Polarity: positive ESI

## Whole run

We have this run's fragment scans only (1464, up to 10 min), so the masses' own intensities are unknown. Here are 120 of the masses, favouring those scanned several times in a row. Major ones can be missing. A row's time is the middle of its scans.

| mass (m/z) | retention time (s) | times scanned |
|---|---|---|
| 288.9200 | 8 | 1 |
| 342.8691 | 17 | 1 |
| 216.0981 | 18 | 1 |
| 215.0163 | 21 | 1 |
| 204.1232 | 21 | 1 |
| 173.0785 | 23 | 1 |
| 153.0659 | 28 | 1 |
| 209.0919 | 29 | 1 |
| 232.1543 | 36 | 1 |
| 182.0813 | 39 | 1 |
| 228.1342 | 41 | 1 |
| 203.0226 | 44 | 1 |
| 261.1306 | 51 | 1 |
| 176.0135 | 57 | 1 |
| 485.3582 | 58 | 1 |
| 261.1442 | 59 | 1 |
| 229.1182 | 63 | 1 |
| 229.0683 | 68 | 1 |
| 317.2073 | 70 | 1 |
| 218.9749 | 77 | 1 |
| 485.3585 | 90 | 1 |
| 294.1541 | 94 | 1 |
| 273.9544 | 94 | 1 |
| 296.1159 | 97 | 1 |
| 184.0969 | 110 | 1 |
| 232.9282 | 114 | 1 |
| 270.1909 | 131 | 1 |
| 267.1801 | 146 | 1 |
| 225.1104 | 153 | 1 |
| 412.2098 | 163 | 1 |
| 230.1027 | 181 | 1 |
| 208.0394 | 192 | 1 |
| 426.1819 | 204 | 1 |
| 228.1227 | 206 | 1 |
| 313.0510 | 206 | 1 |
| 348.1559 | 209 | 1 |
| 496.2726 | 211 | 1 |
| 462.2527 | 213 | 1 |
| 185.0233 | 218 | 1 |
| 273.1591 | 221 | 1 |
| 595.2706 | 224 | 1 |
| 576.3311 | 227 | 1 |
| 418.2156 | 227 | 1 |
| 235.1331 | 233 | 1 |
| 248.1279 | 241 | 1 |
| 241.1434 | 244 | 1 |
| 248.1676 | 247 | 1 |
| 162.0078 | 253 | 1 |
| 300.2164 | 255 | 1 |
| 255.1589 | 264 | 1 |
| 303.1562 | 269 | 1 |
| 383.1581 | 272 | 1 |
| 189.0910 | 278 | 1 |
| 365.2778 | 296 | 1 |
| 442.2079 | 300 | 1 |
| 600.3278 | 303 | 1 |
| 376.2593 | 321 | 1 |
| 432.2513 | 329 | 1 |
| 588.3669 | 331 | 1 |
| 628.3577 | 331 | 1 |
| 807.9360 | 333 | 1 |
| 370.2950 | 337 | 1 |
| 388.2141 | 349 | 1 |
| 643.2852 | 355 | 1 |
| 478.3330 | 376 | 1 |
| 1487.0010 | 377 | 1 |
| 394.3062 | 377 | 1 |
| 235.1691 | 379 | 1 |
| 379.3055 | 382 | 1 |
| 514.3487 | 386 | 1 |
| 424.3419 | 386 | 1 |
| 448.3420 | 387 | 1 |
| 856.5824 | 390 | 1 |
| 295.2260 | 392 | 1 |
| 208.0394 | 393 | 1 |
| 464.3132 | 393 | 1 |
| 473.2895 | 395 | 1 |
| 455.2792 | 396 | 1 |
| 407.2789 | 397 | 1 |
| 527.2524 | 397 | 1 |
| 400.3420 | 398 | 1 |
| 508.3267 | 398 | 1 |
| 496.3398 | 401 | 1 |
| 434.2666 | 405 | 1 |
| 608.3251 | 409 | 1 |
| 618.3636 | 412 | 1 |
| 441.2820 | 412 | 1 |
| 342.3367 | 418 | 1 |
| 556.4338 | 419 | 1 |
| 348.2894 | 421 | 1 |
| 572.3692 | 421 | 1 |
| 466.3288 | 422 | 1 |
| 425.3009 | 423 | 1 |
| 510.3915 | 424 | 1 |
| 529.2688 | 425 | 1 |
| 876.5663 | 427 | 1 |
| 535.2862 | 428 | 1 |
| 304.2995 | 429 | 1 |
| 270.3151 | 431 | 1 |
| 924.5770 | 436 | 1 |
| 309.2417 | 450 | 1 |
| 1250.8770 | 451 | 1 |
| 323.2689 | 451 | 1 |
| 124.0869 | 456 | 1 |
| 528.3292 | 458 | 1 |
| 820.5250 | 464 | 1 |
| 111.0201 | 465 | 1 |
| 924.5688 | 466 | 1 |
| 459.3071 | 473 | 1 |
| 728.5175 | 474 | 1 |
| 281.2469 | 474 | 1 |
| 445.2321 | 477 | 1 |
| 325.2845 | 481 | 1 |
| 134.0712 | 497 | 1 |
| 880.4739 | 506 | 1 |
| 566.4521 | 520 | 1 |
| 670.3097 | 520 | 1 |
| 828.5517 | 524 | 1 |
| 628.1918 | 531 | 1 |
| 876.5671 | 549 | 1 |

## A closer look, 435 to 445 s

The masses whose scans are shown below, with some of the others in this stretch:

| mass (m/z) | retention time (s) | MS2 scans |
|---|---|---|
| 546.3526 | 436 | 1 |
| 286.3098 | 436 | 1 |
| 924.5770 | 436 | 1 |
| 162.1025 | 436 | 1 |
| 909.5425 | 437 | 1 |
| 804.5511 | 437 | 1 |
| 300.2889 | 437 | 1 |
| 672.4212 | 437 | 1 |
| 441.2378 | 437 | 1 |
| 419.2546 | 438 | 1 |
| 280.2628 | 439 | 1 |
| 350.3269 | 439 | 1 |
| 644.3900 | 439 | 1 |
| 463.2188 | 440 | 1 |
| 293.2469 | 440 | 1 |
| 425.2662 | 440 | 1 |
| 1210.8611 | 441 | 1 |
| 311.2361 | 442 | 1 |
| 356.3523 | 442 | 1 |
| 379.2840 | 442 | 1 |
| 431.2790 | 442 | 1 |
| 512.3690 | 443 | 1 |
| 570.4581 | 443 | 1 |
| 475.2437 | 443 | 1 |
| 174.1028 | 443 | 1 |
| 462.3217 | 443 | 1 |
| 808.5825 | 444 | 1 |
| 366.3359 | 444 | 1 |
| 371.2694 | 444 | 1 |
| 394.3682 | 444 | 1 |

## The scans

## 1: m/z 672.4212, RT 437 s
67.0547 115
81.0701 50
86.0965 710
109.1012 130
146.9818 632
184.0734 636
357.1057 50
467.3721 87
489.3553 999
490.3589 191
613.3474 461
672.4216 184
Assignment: Tentatively the lipid PC 25:1;O (C33H64NO9P, [M+Na]+). Estimated probability 0.51.
Assigned peaks:
  672.4216 C33H64NNaO9P+ (precursor)
  613.3474 C30H55NaO9P+ (loss of C3H9N)
  489.3553 C28H50NaO5+ (loss of C5H14NO4P)
  146.9818 C2H5NaO4P+
  109.1012 C8H13+
  86.0965 C5H12N+
  81.0701 C6H9+
  67.0547 C5H7+

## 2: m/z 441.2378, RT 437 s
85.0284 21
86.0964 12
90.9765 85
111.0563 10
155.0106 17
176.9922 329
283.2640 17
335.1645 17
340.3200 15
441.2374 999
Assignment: [M+Na]+ of C21H39O6P; a weak lead is CPA(18:1(9Z)/0:0), CCCCCCCCC=CCCCCCCCC(=O)OCC1COP(=O)(O)O1 or something close to it. A better scan would help confirm this. Estimated probability 0.53.
Assigned peaks:
  441.2374 C21H39NaO6P+ (precursor)
  283.2640 C18H35O2+ (loss of C3H4NaO4P)
  176.9922 C3H7NaO5P+
  85.0284 C4H5O2+

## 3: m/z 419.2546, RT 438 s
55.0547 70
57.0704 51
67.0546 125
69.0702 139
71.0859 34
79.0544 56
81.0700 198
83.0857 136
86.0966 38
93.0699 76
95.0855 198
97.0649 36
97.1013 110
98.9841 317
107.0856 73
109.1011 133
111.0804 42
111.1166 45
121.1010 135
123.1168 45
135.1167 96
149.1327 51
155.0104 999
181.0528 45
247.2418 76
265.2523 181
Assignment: Comes out with scan 2, and the two masses fit one molecule, C21H39O6P, as [M+Na]+ there and [M+H]+ here. [M+H]+ of C21H39O6P; a weak lead is CPA(18:1(9Z)/0:0), CCCCCCCCC=CCCCCCCCC(=O)OCC1COP(=O)(O)O1 or something close to it. Estimated probability 0.50. Likely class: Glycerophospholipids.
Assigned peaks:
  265.2523 C18H33O+ (loss of C3H7O5P)
  247.2418 C18H31+ (loss of C3H9O6P)
  155.0104 C3H8O5P+
  149.1327 C11H17+
  135.1167 C10H15+
  123.1168 C9H15+
  121.1010 C9H13+
  111.1166 C8H15+
  111.0804 C7H11O+
  109.1011 C8H13+
  107.0856 C8H11+
  98.9841 H4O4P+
  97.1013 C7H13+
  95.0855 C7H11+
  93.0699 C7H9+
  83.0857 C6H11+
  81.0700 C6H9+
  79.0544 C6H7+
  69.0702 C5H9+
  67.0546 C5H7+
  57.0704 C4H9+
  55.0547 C4H7+

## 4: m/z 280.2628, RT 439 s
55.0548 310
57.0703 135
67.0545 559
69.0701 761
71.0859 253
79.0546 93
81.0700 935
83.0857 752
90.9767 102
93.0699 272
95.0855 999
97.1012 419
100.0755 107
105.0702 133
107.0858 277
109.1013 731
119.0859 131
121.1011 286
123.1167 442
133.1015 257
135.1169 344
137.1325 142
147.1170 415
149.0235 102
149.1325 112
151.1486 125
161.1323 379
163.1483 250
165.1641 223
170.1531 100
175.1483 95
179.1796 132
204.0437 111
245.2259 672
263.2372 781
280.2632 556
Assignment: Tentatively the lipid FA 18:2 amide (C18H33NO, [M+H]+). Estimated probability 0.66.
Assigned peaks:
  280.2632 C18H34NO+ (precursor)
  263.2372 C18H31O+ (loss of NH3)
  245.2259 C18H29+ (loss of H2O + NH3)
  179.1796 C13H23+ (loss of C5H11NO)
  170.1531 C10H20NO+ (loss of C8H14)
  165.1641 C12H21+ (loss of C6H13NO)
  163.1483 C12H19+ (loss of C6H15NO)
  151.1486 C11H19+ (loss of C7H15NO)
  149.1325 C11H17+ (loss of C7H17NO)
  147.1170 C11H15+
  137.1325 C10H17+ (loss of C8H17NO)
  135.1169 C10H15+ (loss of C8H19NO)
  133.1015 C10H13+
  123.1167 C9H15+ (loss of C9H19NO)
  121.1011 C9H13+ (loss of C9H21NO)
  119.0859 C9H11+
  109.1013 C8H13+ (loss of C10H21NO)
  107.0858 C8H11+ (loss of C10H23NO)
  105.0702 C8H9+
  100.0755 C5H10NO+ (loss of C13H24)
  97.1012 C7H13+ (loss of C11H21NO)
  95.0855 C7H11+ (loss of C11H23NO)
  93.0699 C7H9+ (loss of C11H25NO)
  83.0857 C6H11+ (loss of C12H23NO)
  81.0700 C6H9+ (loss of C12H25NO)
  79.0546 C6H7+
  71.0859 C5H11+
  69.0701 C5H9+
  67.0545 C5H7+
  57.0703 C4H9+
  55.0548 C4H7+

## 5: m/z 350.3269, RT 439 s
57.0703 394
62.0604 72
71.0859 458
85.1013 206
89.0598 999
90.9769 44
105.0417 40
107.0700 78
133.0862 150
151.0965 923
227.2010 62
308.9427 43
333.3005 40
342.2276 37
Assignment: [M+NH4]+ of C19H40O4; a weak lead is 2-[2-(2-tridecoxyethoxy)ethoxy]ethanol, CCCCCCCCCCCCCOCCOCCOCCO or something close to it. Estimated probability 0.52. Likely class: Organooxygen compounds.
Chance of each structure for C19H40O4 [M+NH4]+:
  39% 2-[2-(2-tridecoxyethoxy)ethoxy]ethanol, CCCCCCCCCCCCCOCCOCCOCCO
  7% 2-[2-[2-(11-methyldodecoxy)ethoxy]ethoxy]ethanol, CC(C)CCCCCCCCCCOCCOCCOCCO
  54% not listed
Assigned peaks:
  333.3005 C19H41O4+ (loss of NH3)
  151.0965 C6H15O4+ (loss of C13H29N)
  107.0700 C4H11O3+
  85.1013 C6H13+
  71.0859 C5H11+
  57.0703 C4H9+

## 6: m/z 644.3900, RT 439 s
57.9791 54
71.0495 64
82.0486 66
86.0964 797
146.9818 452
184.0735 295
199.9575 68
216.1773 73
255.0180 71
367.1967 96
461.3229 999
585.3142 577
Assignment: The ion is C31H60NNaO9P+. Estimated probability 1.00. Likely class: Glycerophospholipids.
Assigned peaks:
  585.3142 C28H51NaO9P+ (loss of C3H9N)
  461.3229 C26H46NaO5+ (loss of C5H14NO4P)
  146.9818 C2H5NaO4P+
  86.0964 C5H12N+
  71.0495 C4H7O+

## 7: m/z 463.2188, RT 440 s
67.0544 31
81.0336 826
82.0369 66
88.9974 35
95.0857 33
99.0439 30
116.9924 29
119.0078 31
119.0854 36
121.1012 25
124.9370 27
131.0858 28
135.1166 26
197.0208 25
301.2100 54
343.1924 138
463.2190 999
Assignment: Appears at about the same time as scan 2, and the two masses fit one molecule, C21H39O6P, as [M+Na]+ there and [M+2Na-H]+ here. From this scan alone: By mass alone: 81.0336 C5H5O+.

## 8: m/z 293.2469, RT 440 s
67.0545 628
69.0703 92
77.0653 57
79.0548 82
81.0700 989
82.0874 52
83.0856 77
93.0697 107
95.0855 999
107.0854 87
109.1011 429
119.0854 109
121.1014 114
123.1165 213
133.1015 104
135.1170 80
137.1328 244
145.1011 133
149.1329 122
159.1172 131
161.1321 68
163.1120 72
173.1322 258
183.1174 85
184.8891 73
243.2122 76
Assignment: Tentatively the lipid FA 18:3 methyl ester (C19H32O2, [M+H]+). Estimated probability 0.83.
Assigned peaks:
  163.1120 C11H15O+ (loss of C8H18O)
  161.1321 C12H17+ (loss of C7H16O2)
  159.1172 C12H15+
  149.1329 C11H17+ (loss of C8H16O2)
  145.1011 C11H13+
  137.1328 C10H17+ (loss of C9H16O2)
  135.1170 C10H15+ (loss of C9H18O2)
  133.1015 C10H13+ (loss of C9H20O2)
  123.1165 C9H15+ (loss of C10H18O2)
  121.1014 C9H13+ (loss of C10H20O2)
  119.0854 C9H11+ (loss of C10H22O2)
  109.1011 C8H13+ (loss of C11H20O2)
  107.0854 C8H11+ (loss of C11H22O2)
  95.0855 C7H11+ (loss of C12H22O2)
  93.0697 C7H9+
  83.0856 C6H11+
  81.0700 C6H9+
  79.0548 C6H7+
  69.0703 C5H9+
  67.0545 C5H7+

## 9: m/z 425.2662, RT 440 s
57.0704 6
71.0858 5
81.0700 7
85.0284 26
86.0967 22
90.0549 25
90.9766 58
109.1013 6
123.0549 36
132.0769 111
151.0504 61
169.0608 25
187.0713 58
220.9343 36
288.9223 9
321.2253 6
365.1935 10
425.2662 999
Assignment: By mass alone: 169.0608 C7H9N2O3+, 109.1013 C8H13+, 90.0549 C3H8NO2+, 86.0967 C5H12N+, 85.0284 C4H5O2+, 81.0700 C6H9+, 57.0704 C4H9+. Often a marker: 86.0967 (leucine or isoleucine immonium); isomers are possible.

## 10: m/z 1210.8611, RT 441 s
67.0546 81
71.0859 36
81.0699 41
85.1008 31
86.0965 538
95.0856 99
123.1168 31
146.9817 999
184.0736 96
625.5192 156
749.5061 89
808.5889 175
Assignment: By mass alone: 95.0856 C7H11+, 86.0965 C5H12N+, 67.0546 C5H7+.

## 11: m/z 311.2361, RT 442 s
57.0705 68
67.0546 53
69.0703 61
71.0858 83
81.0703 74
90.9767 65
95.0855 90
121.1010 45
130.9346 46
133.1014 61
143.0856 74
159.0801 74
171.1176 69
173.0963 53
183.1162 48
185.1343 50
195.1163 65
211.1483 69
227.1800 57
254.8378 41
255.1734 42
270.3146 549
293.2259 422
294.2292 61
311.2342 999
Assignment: Precursor loses H2O to 293.2259. By mass alone: 171.1176 C13H15+, 143.0856 C11H11+, 133.1014 C10H13+, 121.1010 C9H13+, 95.0855 C7H11+, 81.0703 C6H9+, 71.0858 C5H11+, 69.0703 C5H9+, 67.0546 C5H7+, 57.0705 C4H9+.

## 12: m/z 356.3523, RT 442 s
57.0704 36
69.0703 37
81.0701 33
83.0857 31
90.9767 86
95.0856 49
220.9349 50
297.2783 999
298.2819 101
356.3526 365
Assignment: [M]+ of C22H46NO2; a weak lead is 2-heptadecanoyloxyethyl(trimethyl)azanium, CCCCCCCCCCCCCCCCC(=O)OCC[N+](C)(C)C or something close to it. Estimated probability 0.53. Likely class: Organonitrogen compounds.
Assigned peaks:
  356.3526 C22H46NO2+ (precursor)
  297.2783 C19H37O2+ (loss of C3H9N)
  95.0856 C7H11+

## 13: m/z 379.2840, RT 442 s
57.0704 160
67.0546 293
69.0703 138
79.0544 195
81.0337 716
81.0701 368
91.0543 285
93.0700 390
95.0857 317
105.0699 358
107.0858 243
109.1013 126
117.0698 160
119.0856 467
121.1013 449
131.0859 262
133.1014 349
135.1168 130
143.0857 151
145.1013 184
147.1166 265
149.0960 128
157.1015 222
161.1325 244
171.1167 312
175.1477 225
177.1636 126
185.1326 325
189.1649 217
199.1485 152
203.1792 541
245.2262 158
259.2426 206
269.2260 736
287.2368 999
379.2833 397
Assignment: Likely formula C23H38O4 ([M+H]+, ion C23H39O4+). Estimated probability 0.99. Likely class: Glycerolipids.
Assigned peaks:
  379.2833 C23H39O4+ (precursor)
  287.2368 C20H31O+ (loss of C3H8O3)
  269.2260 C20H29+
  259.2426 C19H31+ (loss of C4H8O4)
  245.2262 C18H29+ (loss of C5H10O4)
  203.1792 C15H23+ (loss of C8H16O4)
  199.1485 C15H19+
  185.1326 C14H17+
  177.1636 C13H21+
  175.1477 C13H19+
  171.1167 C13H15+
  161.1325 C12H17+
  157.1015 C12H13+
  149.0960 C10H13O+
  147.1166 C11H15+
  145.1013 C11H13+
  143.0857 C11H11+
  135.1168 C10H15+
  133.1014 C10H13+
  131.0859 C10H11+
  121.1013 C9H13+
  119.0856 C9H11+
  117.0698 C9H9+
  109.1013 C8H13+
  107.0858 C8H11+
  105.0699 C8H9+
  95.0857 C7H11+
  93.0700 C7H9+
  91.0543 C7H7+
  81.0701 C6H9+
  81.0337 C5H5O+
  79.0544 C6H7+
  69.0703 C5H9+
  67.0546 C5H7+
  57.0704 C4H9+

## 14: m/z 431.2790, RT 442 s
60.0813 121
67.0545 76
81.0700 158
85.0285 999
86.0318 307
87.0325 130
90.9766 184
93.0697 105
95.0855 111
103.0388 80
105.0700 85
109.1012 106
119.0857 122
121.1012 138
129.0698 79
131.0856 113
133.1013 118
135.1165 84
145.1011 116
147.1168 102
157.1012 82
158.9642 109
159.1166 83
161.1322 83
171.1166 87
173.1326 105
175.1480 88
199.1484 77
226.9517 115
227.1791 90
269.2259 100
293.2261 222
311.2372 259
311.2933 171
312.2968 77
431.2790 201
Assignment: Precursor loses C6H10O5 to 269.2259. By mass alone: 173.1326 C13H17+, 171.1166 C13H15+, 161.1322 C12H17+, 159.1166 C12H15+, 157.1012 C12H13+, 147.1168 C11H15+, 145.1011 C11H13+, 135.1165 C10H15+, 133.1013 C10H13+, 131.0856 C10H11+, 129.0698 C10H9+, 121.1012 C9H13+, 119.0857 C9H11+, 109.1012 C8H13+, 105.0700 C8H9+, 103.0388 C4H7O3+, 95.0855 C7H11+, 93.0697 C7H9+, 85.0285 C4H5O2+, 81.0700 C6H9+, 67.0545 C5H7+, 60.0813 C3H10N+. Often a marker: 85.0285 (the acylcarnitine marker); isomers are possible.

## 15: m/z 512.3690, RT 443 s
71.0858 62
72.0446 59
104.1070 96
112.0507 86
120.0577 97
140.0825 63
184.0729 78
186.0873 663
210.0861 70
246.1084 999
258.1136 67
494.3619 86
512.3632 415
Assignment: Ranked ion formulas (unconfirmed): C27H50N3O6+, score 0.68. If right, neutral C27H49N3O6, [M+H]+. If C27H50N3O6+: assigned product ions: 258.1136 C15H16NO3+, 246.1084 C9H16N3O5+, 186.0873 C7H12N3O3+, 140.0825 C6H10N3O+, 112.0507 C4H6N3O+, 104.1070 C5H14NO+, 72.0446 C3H6NO+, 71.0858 C5H11+.

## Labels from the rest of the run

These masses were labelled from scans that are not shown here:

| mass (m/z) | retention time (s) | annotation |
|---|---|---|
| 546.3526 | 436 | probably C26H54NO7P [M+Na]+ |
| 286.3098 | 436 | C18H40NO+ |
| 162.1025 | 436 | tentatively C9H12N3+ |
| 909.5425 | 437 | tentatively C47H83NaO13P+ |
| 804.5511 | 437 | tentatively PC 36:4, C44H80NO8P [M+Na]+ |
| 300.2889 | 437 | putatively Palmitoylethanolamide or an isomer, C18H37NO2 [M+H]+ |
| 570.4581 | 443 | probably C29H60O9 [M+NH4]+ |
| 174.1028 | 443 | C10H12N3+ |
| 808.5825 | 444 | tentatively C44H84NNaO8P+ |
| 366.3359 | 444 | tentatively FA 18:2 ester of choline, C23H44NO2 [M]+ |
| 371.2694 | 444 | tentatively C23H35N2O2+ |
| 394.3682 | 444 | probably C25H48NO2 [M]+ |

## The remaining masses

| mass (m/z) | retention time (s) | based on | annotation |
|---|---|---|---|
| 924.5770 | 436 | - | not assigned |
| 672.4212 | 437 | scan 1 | tentatively PC 25:1;O, C33H64NO9P [M+Na]+ |
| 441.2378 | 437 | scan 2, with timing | probably [M+Na]+ of the molecule that gives 419.2546 (tentatively CPA(18:1(9Z)/0:0) or an isomer) |
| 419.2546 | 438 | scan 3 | tentatively CPA(18:1(9Z)/0:0) or an isomer, C21H39O6P [M+H]+ |
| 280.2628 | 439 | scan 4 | tentatively FA 18:2 amide, C18H33NO [M+H]+ |
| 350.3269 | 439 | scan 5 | tentatively 2-[2-(2-tridecoxyethoxy)ethoxy]ethanol or an isomer, C19H40O4 [M+NH4]+, usually a lab contaminant |
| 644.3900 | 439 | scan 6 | C31H60NNaO9P+ |
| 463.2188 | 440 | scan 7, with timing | probably [M+2Na-H]+ of the molecule that gives 419.2546 (tentatively CPA(18:1(9Z)/0:0) or an isomer) |
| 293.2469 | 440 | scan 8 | tentatively FA 18:3 methyl ester, C19H32O2 [M+H]+ |
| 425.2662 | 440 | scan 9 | not assigned |
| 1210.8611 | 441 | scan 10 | not assigned |
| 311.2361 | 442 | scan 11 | not assigned |
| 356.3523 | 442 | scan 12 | tentatively 2-heptadecanoyloxyethyl(trimethyl)azanium or an isomer, C22H46NO2 [M]+ |
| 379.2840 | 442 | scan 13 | probably C23H38O4 [M+H]+ |
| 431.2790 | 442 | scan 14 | not assigned |
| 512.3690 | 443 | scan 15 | not assigned |
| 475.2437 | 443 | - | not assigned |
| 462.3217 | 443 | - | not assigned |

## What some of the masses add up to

- At 438 s, 3 masses probably come from one molecule, tentatively CPA(18:1(9Z)/0:0) or an isomer (C21H39O6P): 419.2546 [M+H]+, 441.2378 [M+Na]+ and 463.2188 [M+2Na-H]+.